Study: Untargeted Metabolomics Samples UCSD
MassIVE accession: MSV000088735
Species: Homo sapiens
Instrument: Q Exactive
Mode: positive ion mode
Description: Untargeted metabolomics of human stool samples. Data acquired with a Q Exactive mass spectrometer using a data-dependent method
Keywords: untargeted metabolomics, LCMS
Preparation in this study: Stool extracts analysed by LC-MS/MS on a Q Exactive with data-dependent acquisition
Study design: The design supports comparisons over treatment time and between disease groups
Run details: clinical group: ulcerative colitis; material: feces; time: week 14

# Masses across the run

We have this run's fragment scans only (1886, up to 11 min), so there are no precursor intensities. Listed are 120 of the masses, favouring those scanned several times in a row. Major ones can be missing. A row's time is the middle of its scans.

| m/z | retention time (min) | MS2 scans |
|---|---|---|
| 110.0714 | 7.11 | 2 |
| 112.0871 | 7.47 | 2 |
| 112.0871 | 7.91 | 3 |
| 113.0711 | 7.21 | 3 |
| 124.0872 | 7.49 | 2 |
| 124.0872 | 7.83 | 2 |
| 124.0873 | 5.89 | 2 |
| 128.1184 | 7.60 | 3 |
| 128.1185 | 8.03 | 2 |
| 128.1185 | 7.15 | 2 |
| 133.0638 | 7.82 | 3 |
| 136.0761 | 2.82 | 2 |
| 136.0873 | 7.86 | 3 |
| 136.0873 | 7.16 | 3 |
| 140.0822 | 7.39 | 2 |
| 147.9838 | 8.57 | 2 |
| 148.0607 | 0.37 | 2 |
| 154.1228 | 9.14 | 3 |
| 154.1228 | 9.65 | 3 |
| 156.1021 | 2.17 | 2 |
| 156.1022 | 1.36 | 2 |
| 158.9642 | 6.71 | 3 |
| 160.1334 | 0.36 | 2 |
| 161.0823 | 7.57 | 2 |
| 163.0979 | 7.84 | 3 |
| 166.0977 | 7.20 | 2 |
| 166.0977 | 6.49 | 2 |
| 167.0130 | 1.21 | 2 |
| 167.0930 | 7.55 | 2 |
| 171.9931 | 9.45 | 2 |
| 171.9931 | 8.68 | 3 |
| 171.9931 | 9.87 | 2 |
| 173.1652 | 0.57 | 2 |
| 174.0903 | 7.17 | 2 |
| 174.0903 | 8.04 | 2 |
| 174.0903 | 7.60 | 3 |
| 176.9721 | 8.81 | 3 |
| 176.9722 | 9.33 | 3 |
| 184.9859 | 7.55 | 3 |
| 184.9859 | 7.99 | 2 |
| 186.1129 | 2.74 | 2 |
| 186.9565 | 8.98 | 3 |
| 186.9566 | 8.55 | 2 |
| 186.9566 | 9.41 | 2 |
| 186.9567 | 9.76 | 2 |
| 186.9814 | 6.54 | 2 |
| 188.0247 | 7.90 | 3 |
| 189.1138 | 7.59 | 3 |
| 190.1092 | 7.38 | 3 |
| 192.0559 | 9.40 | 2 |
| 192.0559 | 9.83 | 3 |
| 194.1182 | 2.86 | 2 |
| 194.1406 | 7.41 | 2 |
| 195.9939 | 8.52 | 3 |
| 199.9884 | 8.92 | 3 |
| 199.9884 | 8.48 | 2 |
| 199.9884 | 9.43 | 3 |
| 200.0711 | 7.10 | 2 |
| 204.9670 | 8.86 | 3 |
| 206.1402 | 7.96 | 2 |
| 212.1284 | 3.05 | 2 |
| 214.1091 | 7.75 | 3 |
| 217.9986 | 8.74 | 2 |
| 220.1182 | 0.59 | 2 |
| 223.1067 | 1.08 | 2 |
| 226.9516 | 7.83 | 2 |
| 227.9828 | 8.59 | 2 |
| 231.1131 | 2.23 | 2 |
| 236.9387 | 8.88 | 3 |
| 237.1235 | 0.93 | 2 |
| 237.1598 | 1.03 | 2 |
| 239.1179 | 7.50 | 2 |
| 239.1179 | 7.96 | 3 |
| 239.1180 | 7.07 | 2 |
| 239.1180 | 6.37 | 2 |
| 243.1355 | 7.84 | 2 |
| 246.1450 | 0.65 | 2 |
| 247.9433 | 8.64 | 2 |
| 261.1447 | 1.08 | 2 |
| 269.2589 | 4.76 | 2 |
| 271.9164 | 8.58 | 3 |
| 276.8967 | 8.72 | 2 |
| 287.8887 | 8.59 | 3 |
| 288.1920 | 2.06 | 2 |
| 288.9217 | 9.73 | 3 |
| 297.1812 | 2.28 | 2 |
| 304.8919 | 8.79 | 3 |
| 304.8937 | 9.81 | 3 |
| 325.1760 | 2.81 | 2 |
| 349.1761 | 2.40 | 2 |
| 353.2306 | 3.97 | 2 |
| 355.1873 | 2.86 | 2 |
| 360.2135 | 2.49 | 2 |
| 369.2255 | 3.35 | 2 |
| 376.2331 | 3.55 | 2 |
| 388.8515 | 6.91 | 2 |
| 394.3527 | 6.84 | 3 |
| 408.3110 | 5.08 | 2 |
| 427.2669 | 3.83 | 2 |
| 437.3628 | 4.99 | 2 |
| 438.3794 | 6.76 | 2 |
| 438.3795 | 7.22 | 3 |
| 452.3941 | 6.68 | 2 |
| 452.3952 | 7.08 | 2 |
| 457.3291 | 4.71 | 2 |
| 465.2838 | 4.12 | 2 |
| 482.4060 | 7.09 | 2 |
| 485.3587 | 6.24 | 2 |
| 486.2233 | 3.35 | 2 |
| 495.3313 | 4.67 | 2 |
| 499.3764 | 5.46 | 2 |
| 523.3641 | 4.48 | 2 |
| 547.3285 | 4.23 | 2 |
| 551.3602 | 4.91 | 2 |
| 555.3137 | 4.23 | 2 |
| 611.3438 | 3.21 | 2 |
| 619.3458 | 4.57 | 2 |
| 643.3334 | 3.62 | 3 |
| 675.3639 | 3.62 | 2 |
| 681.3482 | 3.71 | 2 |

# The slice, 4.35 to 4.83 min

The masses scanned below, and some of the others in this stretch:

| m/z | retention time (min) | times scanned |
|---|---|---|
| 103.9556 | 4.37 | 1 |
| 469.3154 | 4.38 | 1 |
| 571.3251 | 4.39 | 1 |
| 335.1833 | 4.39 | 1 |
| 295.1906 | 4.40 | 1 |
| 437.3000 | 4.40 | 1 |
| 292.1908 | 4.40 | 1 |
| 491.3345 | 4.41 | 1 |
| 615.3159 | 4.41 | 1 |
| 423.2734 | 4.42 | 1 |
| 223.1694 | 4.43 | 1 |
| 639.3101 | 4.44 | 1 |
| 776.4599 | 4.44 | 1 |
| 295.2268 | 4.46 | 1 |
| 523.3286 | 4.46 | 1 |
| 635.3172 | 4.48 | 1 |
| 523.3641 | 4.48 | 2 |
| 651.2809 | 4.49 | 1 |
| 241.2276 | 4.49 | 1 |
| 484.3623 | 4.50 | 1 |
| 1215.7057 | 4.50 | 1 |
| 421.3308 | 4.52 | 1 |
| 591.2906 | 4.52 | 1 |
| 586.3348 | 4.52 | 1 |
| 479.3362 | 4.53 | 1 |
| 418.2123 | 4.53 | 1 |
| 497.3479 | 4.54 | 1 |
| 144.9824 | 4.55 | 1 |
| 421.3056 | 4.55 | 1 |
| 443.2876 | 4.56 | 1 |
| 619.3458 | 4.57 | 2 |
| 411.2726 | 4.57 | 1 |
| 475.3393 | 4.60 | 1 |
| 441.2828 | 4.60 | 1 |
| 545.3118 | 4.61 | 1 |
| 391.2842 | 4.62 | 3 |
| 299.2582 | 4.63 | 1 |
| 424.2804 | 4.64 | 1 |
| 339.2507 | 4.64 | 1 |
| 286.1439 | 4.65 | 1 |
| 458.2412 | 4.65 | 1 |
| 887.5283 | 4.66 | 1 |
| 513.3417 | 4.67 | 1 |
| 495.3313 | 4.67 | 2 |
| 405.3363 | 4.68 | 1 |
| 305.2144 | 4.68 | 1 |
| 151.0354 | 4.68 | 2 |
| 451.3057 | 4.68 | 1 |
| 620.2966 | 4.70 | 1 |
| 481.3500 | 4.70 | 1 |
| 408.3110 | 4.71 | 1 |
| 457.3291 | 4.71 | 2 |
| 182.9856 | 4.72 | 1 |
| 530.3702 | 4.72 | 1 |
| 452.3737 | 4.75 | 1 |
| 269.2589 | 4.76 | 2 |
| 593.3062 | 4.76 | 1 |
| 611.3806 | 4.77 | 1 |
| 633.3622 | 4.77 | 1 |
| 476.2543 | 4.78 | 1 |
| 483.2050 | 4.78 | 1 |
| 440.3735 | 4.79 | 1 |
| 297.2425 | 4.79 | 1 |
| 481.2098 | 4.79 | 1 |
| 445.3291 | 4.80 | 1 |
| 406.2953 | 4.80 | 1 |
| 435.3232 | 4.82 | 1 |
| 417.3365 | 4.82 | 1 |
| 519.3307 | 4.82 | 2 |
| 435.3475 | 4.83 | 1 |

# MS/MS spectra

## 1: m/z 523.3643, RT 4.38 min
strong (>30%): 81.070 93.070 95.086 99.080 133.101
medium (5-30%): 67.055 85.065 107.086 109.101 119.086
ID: Level 4: C30H50O7 | [M+H]+.
Peaks: 67.055 C5H7+ | 81.070 C6H9+ | 85.065 C5H9O+ | 93.070 C7H9+ | 95.086 C7H11+ | 99.080 C6H11O+ | 107.086 C8H11+ | 109.101 C8H13+ | 119.086 C9H11+ | 133.101 C10H13+

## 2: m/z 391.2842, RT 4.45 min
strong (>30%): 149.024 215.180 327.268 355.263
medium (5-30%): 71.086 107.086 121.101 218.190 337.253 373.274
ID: C24H39O4+; most likely C24H38O4 as [M+H]+. No structure assigned. Class: Steroids and steroid derivatives.
Ranked candidates for C24H38O4 [M+H]+: CC(CCC(=O)O)C1CCC2C3CCC4CCCCC4(C)C3C(=O)C(O)C12C, p=8% | 12alpha-hydroxy-3-oxo-5beta-cholan-24-oate, CC(CCC(=O)O)C1CCC2C3CCC4CC(=O)CCC4(C)C3CC(O)C12C, p=8% | 3beta-Hydroxy-11-oxo-5beta-cholan-24-oic Acid, CC(CCC(=O)O)C1CCC2C3CCC4CC(O)CCC4(C)C3C(=O)CC12C, p=5% | not listed, p=79%
Peaks: 71.086 C5H11+ | 107.086 C8H11+ | 121.101 C9H13+ | 149.024 C8H5O3+ | 215.180 C16H23+ | 327.268 C23H35O+ (CH2O2 + H2O lost) | 337.253 C24H33O+ (3 H2O lost) | 355.263 C24H35O2+ (2 H2O lost) | 373.274 C24H37O3+ (H2O lost)

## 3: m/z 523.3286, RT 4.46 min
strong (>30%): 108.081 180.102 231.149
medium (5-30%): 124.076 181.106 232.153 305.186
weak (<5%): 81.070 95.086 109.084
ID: Low-mass fragments fit 124.076 C7H10NO+, 108.081 C7H10N+. Tentative formulas, best first: C30H43N4O4+, score 0.21. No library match.

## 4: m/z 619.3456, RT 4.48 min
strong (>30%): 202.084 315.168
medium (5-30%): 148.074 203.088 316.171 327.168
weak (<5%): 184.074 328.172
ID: Likely Stercobilinogen, CCC1C(=O)NC(Cc2[nH]c(Cc3[nH]c(CC4NC(=O)C(C)C4CC)c(C)c3CCC(=O)O)c(CCC(=O)O)c2C)C1C (C33H48N4O6, [M+Na]+).
Ranked candidates for C33H48N4O6 [M+Na]+: Stercobilinogen, CCC1C(=O)NC(Cc2[nH]c(Cc3[nH]c(CC4NC(=O)C(C)C4CC)c(C)c3CCC(=O)O)c(CCC(=O)O)c2C)C1C, p=77% | not listed, p=23%
Peaks: 148.074 C7H11NNaO+ | 202.084 C10H13NNaO2+ | 315.168 C16H24N2NaO3+ | 327.168 C17H24N2NaO3+

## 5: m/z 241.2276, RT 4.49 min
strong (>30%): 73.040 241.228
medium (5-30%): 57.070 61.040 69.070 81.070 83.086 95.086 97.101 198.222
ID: C14H29N2O+; most likely C14H28N2O as [M+H]+. No structure assigned.
Peaks: 57.070 C4H9+ | 69.070 C5H9+ | 73.040 C2H5N2O+ | 81.070 C6H9+ | 83.086 C6H11+ | 95.086 C7H11+ | 97.101 C7H13+ | 198.222 C13H28N+ (HNCO lost) | 241.228 C14H29N2O+ precursor

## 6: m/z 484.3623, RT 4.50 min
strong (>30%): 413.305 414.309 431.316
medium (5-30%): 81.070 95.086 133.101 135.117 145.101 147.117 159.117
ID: C27H50NO6+; most likely C27H46O6 as [M+NH4]+. No structure assigned. Class: Steroids and steroid derivatives.
Ranked candidates for C27H46O6 [M+NH4]+: CC(CCC(O)C(C)C(=O)O)C1CCC2C3C(O)CC4CC(O)CCC4(C)C3CC(O)C12C, p=13% | CC(CCCC(C)(O)C(=O)O)C1CCC2C3C(O)CC4CC(O)CCC4(C)C3CC(O)C12C, p=11% | CC(CCC(O)C(C)C(=O)O)C1C(O)CC2C3C(O)CC4CC(O)CCC4(C)C3CCC21C, p=3% | not listed, p=73%
Peaks: 81.070 C6H9+ | 95.086 C7H11+ | 133.101 C10H13+ | 135.117 C10H15+ | 145.101 C11H13+ | 147.117 C11H15+ | 159.117 C12H15+ | 413.305 C27H41O3+ | 431.316 C27H43O4+ (2 H2O + NH3 lost)

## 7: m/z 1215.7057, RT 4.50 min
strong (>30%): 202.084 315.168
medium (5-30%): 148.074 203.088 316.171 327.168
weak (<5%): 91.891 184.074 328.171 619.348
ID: Appears at about the same time as scan 4, and together they fit one molecule, C33H48N4O6, as [M+Na]+ there and [2M+Na]+ here. That would make the ion C66H96N8NaO12+.
Peaks: 148.074 C7H11NNaO+

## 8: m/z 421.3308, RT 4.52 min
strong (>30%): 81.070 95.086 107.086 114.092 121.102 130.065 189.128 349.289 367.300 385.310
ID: Composition C26H45O4+; not identified further. Class: Steroids and steroid derivatives.
Peaks: 81.070 C6H9+ | 95.086 C7H11+ | 107.086 C8H11+ | 121.102 C9H13+ | 189.128 C13H17O+ | 349.289 C26H37+ | 367.300 C26H39O+ (3 H2O lost) | 385.310 C26H41O2+ (2 H2O lost)

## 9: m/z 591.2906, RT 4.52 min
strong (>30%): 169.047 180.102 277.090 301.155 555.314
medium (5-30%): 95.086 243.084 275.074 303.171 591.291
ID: Losses from the precursor: HCl to 555.314. Low-mass fragments fit 95.086 C7H11+. Formula: undetermined. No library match.

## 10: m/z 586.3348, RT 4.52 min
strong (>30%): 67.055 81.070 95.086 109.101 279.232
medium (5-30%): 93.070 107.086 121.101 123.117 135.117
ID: Low-mass fragments fit 135.117 C10H15+, 123.117 C9H15+, 121.101 C9H13+, 109.101 C8H13+, 107.086 C8H11+, 95.086 C7H11+, 93.070 C7H9+, 81.070 C6H9+, 67.055 C5H7+. Tentative formulas, best first: C28H48N3O10+, score 0.13. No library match.

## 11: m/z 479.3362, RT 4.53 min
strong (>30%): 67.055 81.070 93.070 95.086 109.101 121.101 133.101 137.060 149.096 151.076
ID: Composition C28H47O6+; not identified further.
Peaks: 67.055 C5H7+ | 81.070 C6H9+ | 93.070 C7H9+ | 95.086 C7H11+ | 109.101 C8H13+ | 121.101 C9H13+ | 133.101 C10H13+ | 137.060 C8H9O2+ | 149.096 C10H13O+ | 151.076 C9H11O2+

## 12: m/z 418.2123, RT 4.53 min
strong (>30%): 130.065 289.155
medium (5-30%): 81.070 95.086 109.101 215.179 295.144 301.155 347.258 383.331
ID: C25H28N3O3+; most likely C25H27N3O3 as [M+H]+. No structure assigned.
Peaks: 81.070 C6H9+ | 95.086 C7H11+ | 109.101 C8H13+ | 130.065 C9H8N+ | 215.179 C16H23+ | 289.155 C16H21N2O3+ | 295.144 C18H19N2O2+ | 301.155 C17H21N2O3+

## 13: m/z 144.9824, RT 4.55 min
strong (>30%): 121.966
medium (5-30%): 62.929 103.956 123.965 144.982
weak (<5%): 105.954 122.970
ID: Reads as inorganic or metal-containing ion.

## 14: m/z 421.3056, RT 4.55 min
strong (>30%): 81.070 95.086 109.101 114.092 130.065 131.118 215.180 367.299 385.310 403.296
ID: C24H41N2O4+; most likely C24H40N2O4 as [M+H]+. No structure assigned. A better scan would help confirm this.
Peaks: 81.070 C6H9+ | 95.086 C7H11+ | 109.101 C8H13+ | 114.092 C6H12NO+ | 130.065 C9H8N+ | 131.118 C6H15N2O+ | 215.180 C16H23+ | 403.296 C24H39N2O3+ (H2O lost)

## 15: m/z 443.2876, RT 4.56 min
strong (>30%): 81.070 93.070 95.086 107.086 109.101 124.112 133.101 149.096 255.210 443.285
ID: Comes out with scan 14, and together they fit one molecule, C24H40N2O4, as [M+H]+ there and [M+Na]+ here. The ion is then C24H40N2NaO4+.
Peaks: 81.070 C6H9+ | 93.070 C7H9+ | 95.086 C7H11+ | 107.086 C8H11+ | 109.101 C8H13+ | 124.112 C8H14N+ | 133.101 C10H13+ | 149.096 C10H13O+ | 255.210 C19H27+ | 443.285 C24H40N2NaO4+ precursor

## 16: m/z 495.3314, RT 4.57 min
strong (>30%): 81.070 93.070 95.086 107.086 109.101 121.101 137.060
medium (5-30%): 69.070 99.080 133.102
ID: Composition C28H47O7+; not identified further.
Ranked candidates for C28H46O7 [M+H]+: Pladienolide A, CCC(O)C(C)C1OC1CC(C)C=CC=C(C)C1OC(=O)CC(O)CCC(C)(O)C(O)C=CC1C, p=10% | CCC(O)C(C)C1OC1CC(C)C=CC=CC1OC(=O)C(C)C(O)CCC(C)(O)C(O)C=CC1C, p=7% | CCC(O)C(C)C1OC1CC(C)(O)C=CC=C(C)C1OC(=O)CC(O)CCC(C)(O)CC=CC1C, p=4% | CCC(O)C(C)C1OC1CC(C)C=CC=C(C)C1OC(=O)CC(O)CCC(C)(O)CCC(=O)C1C, p=3% | not listed, p=76%
Peaks: 69.070 C5H9+ | 81.070 C6H9+ | 93.070 C7H9+ | 95.086 C7H11+ | 99.080 C6H11O+ | 107.086 C8H11+ | 109.101 C8H13+ | 121.101 C9H13+ | 133.102 C10H13+ | 137.060 C8H9O2+

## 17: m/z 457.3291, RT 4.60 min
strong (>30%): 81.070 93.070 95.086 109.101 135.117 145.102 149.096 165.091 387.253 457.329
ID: Ion formula probably C27H46NaO4+. This ion alone may not settle the call.
Peaks: 81.070 C6H9+ | 93.070 C7H9+ | 95.086 C7H11+ | 109.101 C8H13+ | 135.117 C10H15+ | 145.102 C11H13+ | 149.096 C10H13O+ | 165.091 C10H13O2+ | 457.329 C27H46NaO4+ precursor

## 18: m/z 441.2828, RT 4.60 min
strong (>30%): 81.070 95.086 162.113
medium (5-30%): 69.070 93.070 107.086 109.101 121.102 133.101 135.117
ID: Low-mass fragments fit 162.113 C7H16NO3+, 135.117 C10H15+, 133.101 C10H13+, 121.102 C9H13+, 109.101 C8H13+, 107.086 C8H11+, 95.086 C7H11+, 93.070 C7H9+, 81.070 C6H9+, 69.070 C5H9+. Formula: undetermined. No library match.

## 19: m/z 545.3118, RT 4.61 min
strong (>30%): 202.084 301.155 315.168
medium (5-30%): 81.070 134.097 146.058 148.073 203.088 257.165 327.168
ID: Ion formula probably C32H41N4O4+. Class: Tetrapyrroles and derivatives. A better scan would help confirm this.
Peaks: 81.070 C6H9+ | 134.097 C9H12N+ | 202.084 C10H10N4O+• | 257.165 C16H21N2O+ | 301.155 C17H21N2O3+

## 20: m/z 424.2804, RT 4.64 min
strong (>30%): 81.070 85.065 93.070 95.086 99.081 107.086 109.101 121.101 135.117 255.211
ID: Low-mass fragments fit 135.117 C10H15+, 121.101 C9H13+, 109.101 C8H13+, 107.086 C8H11+, 99.081 C6H11O+, 95.086 C7H11+, 93.070 C7H9+, 85.065 C5H9O+, 81.070 C6H9+. Tentative formulas, best first: C22H38N3O5+, score 0.37. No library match.

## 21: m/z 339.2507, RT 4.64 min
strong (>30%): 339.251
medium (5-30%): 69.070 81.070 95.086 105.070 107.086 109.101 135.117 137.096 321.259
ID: C18H36NaO4+; most likely C18H36O4 as [M+Na]+. No structure assigned. Class: Fatty Acyls. This ion alone may not settle the call.
Peaks: 69.070 C5H9+ | 81.070 C6H9+ | 95.086 C7H11+ | 105.070 C8H9+ | 107.086 C8H11+ | 109.101 C8H13+ | 135.117 C10H15+ | 137.096 C9H13O+ | 339.251 C18H36NaO4+ precursor

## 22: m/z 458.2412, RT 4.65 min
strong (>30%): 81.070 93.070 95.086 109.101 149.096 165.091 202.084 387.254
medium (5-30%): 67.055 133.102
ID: Low-mass fragments fit 149.096 C10H13O+, 133.102 C10H13+, 109.101 C8H13+, 95.086 C7H11+, 93.070 C7H9+, 81.070 C6H9+, 67.055 C5H7+. Formula: undetermined. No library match.

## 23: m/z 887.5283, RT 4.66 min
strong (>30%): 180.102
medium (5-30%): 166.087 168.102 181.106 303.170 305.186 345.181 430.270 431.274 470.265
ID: Low-mass fragments fit 168.102 C9H14NO2+, 166.087 C9H12NO2+. Formula: undetermined. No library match.

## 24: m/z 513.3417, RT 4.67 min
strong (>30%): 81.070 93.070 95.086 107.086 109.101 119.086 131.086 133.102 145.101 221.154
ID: Ion formula probably C28H49O8+. This ion alone may not settle the call.
Peaks: 81.070 C6H9+ | 93.070 C7H9+ | 95.086 C7H11+ | 107.086 C8H11+ | 109.101 C8H13+ | 119.086 C9H11+ | 131.086 C10H11+ | 133.102 C10H13+ | 145.101 C11H13+ | 221.154 C14H21O2+

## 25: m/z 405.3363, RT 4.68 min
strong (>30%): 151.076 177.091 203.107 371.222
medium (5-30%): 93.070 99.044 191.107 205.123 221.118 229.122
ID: Low-mass fragments fit 99.044 C5H7O2+, 93.070 C7H9+. Formula: undetermined. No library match.

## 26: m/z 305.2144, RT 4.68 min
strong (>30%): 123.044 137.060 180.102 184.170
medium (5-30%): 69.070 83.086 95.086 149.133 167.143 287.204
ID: Losses from the precursor: H2O to 287.204. Low-mass fragments fit 95.086 C7H11+, 83.086 C6H11+, 69.070 C5H9+. Formula: undetermined. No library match.

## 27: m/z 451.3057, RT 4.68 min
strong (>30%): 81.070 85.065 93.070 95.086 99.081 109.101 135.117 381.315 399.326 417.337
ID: Composition C26H43O6+; not identified further.
Peaks: 81.070 C6H9+ | 85.065 C5H9O+ | 93.070 C7H9+ | 95.086 C7H11+ | 99.081 C6H11O+ | 109.101 C8H13+ | 135.117 C10H15+

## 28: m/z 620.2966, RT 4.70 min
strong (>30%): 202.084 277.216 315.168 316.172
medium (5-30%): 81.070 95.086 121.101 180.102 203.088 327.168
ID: Low-mass fragments fit 121.101 C9H13+, 95.086 C7H11+, 81.070 C6H9+. Formula: undetermined. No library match.

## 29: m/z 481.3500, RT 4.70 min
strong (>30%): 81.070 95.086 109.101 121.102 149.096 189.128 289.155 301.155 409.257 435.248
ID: Low-mass fragments fit 149.096 C10H13O+, 121.102 C9H13+, 109.101 C8H13+, 95.086 C7H11+, 81.070 C6H9+. Formula: undetermined. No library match.

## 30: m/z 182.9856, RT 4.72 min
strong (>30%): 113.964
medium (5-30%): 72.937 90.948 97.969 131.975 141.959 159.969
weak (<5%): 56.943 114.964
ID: Reads as inorganic or metal-containing ion.

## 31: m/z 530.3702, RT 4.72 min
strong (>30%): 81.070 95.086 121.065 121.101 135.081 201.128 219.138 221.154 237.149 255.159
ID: Ion formula probably C28H52NO8+. This ion alone may not settle the call.
Peaks: 81.070 C6H9+ | 95.086 C7H11+ | 121.065 C8H9O+ | 121.101 C9H13+ | 135.081 C9H11O+ | 201.128 C14H17O+ | 219.138 C14H19O2+ | 221.154 C14H21O2+ | 237.149 C14H21O3+ | 255.159 C14H23O4+

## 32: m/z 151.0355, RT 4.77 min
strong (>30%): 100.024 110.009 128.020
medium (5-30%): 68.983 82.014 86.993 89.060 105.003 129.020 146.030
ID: Probably not a sample metabolite as such: magnesium adduct ion, MgC5H7N2O2+.

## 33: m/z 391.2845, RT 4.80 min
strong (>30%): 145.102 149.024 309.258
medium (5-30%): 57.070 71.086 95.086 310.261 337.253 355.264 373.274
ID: Composition C24H39O4+; not identified further. Class: Steroids and steroid derivatives.
Peaks: 57.070 C4H9+ | 71.086 C5H11+ | 95.086 C7H11+ | 145.102 C11H13+ | 149.024 C8H5O3+ | 309.258 C23H33+ | 337.253 C24H33O+ (3 H2O lost) | 355.264 C24H35O2+ (2 H2O lost) | 373.274 C24H37O3+ (H2O lost)

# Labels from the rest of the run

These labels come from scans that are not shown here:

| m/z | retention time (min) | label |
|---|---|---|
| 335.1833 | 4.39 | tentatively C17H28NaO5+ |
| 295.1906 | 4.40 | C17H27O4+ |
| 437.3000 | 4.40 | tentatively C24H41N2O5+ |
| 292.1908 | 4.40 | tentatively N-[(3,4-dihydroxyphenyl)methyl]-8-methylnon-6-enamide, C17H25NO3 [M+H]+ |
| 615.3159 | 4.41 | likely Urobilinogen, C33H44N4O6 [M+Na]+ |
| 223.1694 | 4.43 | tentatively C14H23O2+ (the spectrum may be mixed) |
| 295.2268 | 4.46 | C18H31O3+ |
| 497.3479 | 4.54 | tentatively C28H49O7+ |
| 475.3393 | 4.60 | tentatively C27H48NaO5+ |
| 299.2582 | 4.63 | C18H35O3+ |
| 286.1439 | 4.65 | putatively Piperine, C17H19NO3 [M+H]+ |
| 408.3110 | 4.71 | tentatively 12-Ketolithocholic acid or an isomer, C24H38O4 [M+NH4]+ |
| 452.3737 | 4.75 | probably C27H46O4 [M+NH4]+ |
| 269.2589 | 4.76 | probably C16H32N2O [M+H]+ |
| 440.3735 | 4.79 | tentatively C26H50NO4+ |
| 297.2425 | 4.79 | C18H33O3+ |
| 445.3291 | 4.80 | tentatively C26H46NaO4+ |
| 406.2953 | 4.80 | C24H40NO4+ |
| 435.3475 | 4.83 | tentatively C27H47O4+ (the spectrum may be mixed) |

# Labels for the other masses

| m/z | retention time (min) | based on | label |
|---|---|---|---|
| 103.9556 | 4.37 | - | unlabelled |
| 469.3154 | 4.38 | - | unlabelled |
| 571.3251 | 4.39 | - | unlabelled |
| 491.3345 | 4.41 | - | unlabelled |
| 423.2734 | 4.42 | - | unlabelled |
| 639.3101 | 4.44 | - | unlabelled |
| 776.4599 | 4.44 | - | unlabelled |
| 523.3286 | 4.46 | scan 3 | unlabelled |
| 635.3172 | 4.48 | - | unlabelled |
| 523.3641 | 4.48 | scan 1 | probably C30H50O7 [M+H]+ |
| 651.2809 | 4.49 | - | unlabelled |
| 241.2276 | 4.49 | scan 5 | probably C14H28N2O [M+H]+ |
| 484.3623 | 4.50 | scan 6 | probably C27H46O6 [M+NH4]+ |
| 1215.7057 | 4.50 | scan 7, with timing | probably [2M+Na]+ of the molecule that gives 619.3458 (likely Stercobilinogen) |
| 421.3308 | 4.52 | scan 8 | C26H45O4+ |
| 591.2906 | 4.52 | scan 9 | unlabelled |
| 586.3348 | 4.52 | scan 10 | unlabelled |
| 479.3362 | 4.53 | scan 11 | C28H47O6+ |
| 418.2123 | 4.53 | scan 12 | probably C25H27N3O3 [M+H]+ |
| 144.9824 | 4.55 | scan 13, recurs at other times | probably an inorganic or metal-containing ion (perhaps background, or a peak's tail) |
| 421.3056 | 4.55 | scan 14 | probably C24H40N2O4 [M+H]+ |
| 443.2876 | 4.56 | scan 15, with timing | probably [M+Na]+ of the molecule that gives 421.3056 (C24H40N2O4) |
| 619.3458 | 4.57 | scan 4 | likely Stercobilinogen, C33H48N4O6 [M+Na]+ |
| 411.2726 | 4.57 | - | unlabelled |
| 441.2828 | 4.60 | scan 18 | unlabelled |
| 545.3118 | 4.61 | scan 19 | tentatively C32H41N4O4+ |
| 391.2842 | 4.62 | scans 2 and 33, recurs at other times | probably C24H38O4 [M+H]+ (perhaps background, or a peak's tail) |
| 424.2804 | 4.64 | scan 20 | unlabelled |
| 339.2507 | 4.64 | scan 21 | probably C18H36O4 [M+Na]+ |
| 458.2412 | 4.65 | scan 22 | unlabelled |
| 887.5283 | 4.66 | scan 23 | unlabelled |
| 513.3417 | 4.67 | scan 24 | tentatively C28H49O8+ |
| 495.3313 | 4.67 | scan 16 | C28H47O7+ |
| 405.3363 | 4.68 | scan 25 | unlabelled |
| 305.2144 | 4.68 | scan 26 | unlabelled |
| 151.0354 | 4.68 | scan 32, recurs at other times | probably a magnesium adduct ion (perhaps background, or a peak's tail) |
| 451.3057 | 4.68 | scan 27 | C26H43O6+ |
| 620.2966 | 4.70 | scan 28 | unlabelled |
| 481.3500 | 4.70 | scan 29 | unlabelled |
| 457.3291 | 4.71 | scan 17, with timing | probably [M+Na]+ of the molecule that gives 452.3737 (C27H46O4) |
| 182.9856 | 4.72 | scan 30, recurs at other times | probably an inorganic or metal-containing ion (perhaps background, or a peak's tail) |
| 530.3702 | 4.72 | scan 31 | tentatively C28H52NO8+ |
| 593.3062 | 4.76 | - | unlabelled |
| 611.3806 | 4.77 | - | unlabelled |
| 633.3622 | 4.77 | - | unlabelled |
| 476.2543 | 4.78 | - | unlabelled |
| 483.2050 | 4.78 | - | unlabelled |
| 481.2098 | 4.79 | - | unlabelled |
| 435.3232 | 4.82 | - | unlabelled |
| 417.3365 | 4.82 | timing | probably [M+H-H2O]+ of the molecule that gives 452.3737 (C27H46O4) |
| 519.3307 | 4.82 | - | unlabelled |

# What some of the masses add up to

- At 4.55 min, 2 masses probably come from one molecule, C24H40N2O4: 421.3056 [M+H]+ and 443.2876 [M+Na]+.
- At 4.57 min, 2 masses probably come from one molecule, likely Stercobilinogen (C33H48N4O6): 619.3458 [M+Na]+ and 1215.7057 [2M+Na]+.
- At 4.75 min, 3 masses probably come from one molecule, C27H46O4: 452.3737 [M+NH4]+, 457.3291 [M+Na]+ and 417.3365 [M+H-H2O]+.